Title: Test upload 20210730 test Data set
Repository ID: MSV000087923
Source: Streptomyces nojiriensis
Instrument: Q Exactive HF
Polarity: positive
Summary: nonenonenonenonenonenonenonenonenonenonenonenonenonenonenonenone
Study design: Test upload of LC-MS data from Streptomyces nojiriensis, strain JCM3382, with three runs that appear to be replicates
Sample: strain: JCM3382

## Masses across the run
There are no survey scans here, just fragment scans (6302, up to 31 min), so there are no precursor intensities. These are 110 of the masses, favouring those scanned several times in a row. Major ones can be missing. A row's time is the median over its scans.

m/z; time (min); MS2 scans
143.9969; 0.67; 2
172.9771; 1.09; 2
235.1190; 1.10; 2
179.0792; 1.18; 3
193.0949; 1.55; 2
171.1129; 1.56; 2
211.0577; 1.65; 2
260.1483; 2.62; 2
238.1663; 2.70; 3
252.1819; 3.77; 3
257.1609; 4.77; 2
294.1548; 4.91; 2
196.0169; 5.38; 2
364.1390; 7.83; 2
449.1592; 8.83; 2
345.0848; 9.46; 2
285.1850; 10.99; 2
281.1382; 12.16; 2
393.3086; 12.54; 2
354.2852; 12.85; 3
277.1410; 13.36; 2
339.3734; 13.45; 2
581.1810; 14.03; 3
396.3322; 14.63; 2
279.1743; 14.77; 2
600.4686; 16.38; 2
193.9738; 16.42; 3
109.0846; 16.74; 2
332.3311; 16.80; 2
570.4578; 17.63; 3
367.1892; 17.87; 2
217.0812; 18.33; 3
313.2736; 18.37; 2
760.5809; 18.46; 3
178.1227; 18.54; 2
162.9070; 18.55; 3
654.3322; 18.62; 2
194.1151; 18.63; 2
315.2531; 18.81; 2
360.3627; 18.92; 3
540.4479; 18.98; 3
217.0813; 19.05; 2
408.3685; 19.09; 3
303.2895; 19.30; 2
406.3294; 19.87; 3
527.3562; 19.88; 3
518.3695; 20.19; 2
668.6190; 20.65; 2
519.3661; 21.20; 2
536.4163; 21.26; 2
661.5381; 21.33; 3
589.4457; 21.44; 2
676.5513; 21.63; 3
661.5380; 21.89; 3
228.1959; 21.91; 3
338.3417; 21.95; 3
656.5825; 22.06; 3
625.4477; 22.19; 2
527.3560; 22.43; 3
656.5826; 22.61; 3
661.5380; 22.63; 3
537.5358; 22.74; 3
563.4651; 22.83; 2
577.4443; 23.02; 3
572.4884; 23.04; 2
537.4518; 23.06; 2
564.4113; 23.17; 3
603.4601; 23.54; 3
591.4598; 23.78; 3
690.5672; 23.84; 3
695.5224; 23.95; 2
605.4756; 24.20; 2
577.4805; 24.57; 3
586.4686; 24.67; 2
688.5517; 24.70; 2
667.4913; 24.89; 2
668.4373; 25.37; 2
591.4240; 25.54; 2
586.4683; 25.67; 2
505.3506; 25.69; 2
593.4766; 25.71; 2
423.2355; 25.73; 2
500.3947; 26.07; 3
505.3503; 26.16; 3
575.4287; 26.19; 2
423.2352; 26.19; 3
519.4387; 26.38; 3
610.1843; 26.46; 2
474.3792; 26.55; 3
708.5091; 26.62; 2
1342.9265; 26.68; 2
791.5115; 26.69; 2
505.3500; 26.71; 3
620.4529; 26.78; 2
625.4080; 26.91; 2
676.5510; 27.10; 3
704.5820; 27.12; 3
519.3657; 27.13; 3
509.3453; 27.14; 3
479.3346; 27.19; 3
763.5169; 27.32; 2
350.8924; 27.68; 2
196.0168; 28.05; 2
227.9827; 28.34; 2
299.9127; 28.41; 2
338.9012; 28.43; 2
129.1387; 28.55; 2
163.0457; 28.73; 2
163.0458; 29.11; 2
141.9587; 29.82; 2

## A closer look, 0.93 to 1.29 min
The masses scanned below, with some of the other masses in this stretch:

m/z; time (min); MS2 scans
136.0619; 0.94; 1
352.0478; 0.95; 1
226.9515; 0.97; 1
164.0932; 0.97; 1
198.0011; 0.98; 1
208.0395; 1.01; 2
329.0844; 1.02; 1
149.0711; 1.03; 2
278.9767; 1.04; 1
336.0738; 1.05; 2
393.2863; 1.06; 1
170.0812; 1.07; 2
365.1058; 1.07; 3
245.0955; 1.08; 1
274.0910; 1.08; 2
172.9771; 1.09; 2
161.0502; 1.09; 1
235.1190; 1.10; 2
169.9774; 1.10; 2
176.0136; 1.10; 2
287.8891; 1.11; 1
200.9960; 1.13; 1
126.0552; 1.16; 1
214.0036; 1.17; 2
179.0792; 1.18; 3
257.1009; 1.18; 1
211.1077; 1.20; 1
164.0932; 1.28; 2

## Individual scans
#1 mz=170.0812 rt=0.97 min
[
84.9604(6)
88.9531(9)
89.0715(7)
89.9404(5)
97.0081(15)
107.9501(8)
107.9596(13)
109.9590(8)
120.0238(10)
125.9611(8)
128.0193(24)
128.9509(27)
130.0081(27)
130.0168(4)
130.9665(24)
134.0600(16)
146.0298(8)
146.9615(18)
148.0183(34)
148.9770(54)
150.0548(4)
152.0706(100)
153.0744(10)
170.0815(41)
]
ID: C8H12NO3+; most likely C8H11NO3 as [M+H]+. No structure assigned. Much of the strong signal is not assigned to this ion.

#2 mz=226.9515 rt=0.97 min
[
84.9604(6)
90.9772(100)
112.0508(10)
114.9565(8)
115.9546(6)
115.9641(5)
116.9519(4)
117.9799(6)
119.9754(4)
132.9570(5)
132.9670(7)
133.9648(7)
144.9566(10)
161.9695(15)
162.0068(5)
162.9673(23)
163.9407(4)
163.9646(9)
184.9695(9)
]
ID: Likely salt cluster ion.

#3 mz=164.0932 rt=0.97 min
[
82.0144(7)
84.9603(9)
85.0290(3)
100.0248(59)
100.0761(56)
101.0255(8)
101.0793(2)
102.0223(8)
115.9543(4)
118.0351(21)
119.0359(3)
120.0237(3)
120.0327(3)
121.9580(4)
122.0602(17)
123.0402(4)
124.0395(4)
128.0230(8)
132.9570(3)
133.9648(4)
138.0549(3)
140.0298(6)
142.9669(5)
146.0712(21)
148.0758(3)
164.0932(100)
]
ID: Tentative composition C7H10N5+. The call may need more than this one scan. Much of the strong signal is not assigned to this ion.

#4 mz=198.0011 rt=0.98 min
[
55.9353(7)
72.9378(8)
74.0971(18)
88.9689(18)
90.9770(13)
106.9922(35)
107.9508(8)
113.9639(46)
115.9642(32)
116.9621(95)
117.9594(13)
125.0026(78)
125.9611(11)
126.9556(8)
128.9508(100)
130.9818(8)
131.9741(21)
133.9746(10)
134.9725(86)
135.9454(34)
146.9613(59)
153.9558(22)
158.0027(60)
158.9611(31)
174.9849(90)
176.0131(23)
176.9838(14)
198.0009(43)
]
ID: Likely inorganic or metal-containing ion.

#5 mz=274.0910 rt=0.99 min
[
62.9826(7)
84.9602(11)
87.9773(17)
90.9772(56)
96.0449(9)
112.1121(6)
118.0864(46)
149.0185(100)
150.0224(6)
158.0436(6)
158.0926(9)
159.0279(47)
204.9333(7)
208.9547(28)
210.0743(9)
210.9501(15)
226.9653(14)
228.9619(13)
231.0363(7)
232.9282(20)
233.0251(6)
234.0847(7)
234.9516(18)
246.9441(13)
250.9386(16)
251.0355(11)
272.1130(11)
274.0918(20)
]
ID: Small ions: 158.0926 C6H12N3O2+, 118.0864 C5H12NO2+, 112.1121 C7H14N+, 96.0449 C5H6NO+.

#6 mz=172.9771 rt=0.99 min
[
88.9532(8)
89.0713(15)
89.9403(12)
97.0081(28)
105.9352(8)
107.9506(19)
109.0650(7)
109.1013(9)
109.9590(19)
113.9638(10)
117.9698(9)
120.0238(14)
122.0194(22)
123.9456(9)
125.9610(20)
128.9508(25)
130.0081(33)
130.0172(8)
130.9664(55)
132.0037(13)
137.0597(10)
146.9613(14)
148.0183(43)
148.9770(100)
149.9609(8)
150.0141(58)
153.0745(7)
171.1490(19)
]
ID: Precursor loses C2H2O to 130.9664.

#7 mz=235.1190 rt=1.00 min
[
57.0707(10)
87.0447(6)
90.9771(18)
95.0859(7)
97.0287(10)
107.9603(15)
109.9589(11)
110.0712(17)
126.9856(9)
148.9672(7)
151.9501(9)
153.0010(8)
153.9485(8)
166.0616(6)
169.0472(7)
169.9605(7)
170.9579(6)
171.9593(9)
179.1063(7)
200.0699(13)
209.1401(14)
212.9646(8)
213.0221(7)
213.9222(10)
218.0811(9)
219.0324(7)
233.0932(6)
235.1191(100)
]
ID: Tentative composition C11H15N4O2+. The call may need more than this one scan.

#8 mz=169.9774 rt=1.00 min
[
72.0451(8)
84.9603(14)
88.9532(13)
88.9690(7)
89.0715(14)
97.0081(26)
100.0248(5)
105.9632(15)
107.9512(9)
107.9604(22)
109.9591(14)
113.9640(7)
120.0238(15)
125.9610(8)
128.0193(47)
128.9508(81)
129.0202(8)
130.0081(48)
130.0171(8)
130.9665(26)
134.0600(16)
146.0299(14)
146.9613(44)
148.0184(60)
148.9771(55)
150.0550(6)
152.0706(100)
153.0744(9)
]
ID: Likely iron adduct ion: FeC4H6N2O2+.

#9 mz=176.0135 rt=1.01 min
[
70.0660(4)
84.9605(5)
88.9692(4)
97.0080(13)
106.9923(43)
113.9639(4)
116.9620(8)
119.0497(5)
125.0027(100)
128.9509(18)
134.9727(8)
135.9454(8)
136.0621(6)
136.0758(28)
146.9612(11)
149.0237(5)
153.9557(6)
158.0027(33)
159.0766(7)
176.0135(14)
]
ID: Precursor loses H2O to 158.0027.

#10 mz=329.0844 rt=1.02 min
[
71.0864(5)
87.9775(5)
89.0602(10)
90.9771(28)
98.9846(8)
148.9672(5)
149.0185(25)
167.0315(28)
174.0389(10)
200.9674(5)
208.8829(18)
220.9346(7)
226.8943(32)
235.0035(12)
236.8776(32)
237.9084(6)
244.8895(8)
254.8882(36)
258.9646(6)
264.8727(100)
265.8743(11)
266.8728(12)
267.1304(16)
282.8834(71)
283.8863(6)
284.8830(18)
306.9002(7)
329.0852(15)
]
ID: Precursor loses C6H10O5 to 167.0315. Small ions: 89.0602 C4H9O2+.

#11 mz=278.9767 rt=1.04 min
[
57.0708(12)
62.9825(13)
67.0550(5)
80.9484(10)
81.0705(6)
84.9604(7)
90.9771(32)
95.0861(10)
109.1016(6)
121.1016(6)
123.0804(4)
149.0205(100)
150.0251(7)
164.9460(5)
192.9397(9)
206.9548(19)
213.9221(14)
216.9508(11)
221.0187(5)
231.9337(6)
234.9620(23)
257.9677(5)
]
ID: Likely inorganic or metal-containing ion.

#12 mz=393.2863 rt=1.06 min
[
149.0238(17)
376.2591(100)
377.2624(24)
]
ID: Tentative composition C21H37N4O3+.

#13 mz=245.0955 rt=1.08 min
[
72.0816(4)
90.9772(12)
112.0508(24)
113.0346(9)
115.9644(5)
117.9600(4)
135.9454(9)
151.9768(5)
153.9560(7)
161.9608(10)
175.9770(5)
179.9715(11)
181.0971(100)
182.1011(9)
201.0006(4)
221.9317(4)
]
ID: Small ions: 113.0346 C4H5N2O2+.

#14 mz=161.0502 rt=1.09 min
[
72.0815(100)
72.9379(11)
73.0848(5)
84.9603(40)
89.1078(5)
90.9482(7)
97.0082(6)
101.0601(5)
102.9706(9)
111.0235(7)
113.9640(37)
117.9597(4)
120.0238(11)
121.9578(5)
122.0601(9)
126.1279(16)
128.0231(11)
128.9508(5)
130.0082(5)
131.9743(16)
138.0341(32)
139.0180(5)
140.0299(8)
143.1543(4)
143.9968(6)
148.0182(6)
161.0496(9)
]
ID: Unknown.

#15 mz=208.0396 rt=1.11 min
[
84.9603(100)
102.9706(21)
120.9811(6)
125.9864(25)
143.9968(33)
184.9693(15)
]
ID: Likely calcium adduct ion: CaC7H10N3O2+.

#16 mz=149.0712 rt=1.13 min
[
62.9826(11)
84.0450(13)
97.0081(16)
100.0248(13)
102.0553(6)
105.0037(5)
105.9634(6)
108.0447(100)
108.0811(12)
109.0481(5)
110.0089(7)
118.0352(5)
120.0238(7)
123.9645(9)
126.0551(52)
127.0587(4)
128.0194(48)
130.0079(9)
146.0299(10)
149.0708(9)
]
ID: Tentative composition C8H9N2O+. Much of the strong signal is not assigned to this ion.

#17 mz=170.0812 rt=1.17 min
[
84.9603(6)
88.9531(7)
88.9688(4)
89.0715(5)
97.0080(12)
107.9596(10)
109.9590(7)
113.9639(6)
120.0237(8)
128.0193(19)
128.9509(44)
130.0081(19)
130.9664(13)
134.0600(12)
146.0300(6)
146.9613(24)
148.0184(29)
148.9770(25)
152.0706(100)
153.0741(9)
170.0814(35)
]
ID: C8H12NO3+; most likely C8H11NO3 as [M+H]+. No structure assigned. Much of the strong signal is not assigned to this ion.

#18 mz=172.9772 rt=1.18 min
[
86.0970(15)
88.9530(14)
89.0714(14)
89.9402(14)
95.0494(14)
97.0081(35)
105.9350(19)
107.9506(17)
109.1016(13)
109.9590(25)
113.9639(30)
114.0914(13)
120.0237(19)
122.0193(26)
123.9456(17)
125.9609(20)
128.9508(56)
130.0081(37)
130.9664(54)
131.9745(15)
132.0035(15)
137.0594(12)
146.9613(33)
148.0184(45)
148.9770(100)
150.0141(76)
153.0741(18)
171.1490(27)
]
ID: Precursor loses C2H2O to 130.9664.

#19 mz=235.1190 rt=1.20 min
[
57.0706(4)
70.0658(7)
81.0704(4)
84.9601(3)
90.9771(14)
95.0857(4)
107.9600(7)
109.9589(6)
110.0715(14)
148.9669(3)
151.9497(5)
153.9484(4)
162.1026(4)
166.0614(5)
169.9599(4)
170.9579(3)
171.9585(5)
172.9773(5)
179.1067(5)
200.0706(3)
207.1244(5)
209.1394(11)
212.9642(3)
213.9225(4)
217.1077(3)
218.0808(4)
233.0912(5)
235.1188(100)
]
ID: Tentative composition C11H15N4O2+. The call may need more than this one scan.

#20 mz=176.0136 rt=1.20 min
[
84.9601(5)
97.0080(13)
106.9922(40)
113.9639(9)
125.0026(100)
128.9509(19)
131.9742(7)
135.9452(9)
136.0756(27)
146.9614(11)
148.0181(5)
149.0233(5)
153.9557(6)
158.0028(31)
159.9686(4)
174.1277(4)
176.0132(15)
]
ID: Precursor loses H2O to 158.0028.

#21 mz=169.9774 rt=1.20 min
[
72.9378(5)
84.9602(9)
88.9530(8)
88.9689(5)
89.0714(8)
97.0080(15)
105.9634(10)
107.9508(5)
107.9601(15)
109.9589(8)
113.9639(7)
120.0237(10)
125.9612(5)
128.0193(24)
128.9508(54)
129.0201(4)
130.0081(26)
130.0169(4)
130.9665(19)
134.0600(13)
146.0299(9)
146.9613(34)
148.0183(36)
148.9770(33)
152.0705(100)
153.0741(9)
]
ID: Likely iron adduct ion: FeC4H6N2O2+.

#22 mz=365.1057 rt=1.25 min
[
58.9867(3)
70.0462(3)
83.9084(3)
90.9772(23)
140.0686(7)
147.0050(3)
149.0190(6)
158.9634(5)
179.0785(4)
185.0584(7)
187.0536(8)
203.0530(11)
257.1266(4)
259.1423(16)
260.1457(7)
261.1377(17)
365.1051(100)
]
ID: Tentative composition C12H22NaO11+. A better scan would help confirm this.

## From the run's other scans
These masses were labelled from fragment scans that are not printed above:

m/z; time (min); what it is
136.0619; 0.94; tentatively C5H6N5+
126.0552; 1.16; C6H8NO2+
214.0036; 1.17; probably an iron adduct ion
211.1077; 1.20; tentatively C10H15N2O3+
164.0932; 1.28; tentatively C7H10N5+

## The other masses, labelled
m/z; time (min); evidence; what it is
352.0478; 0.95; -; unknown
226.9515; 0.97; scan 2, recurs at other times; probably a salt cluster ion (perhaps background, or a peak's tail)
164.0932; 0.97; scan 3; tentatively C7H10N5+ (the spectrum may be mixed)
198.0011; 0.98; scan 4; probably an inorganic or metal-containing ion
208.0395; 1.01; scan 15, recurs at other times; probably a calcium adduct ion (perhaps background, or a peak's tail)
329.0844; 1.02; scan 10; unknown
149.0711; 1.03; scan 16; tentatively C8H9N2O+ (the spectrum may be mixed)
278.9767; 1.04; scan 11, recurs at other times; probably an inorganic or metal-containing ion (perhaps background, or a peak's tail)
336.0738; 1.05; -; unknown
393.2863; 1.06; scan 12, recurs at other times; tentatively C21H37N4O3+ (perhaps background, or a peak's tail)
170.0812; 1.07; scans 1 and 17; probably C8H11NO3 [M+H]+ (the spectrum may be mixed)
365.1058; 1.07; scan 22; tentatively C12H22NaO11+
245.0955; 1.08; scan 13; unknown
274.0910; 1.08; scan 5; unknown
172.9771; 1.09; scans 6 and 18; unknown
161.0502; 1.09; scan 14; unknown
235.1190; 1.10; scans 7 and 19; tentatively C11H15N4O2+
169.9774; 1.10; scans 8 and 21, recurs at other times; probably an iron adduct ion (perhaps background, or a peak's tail)
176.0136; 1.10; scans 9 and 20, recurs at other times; unknown (perhaps background, or a peak's tail)
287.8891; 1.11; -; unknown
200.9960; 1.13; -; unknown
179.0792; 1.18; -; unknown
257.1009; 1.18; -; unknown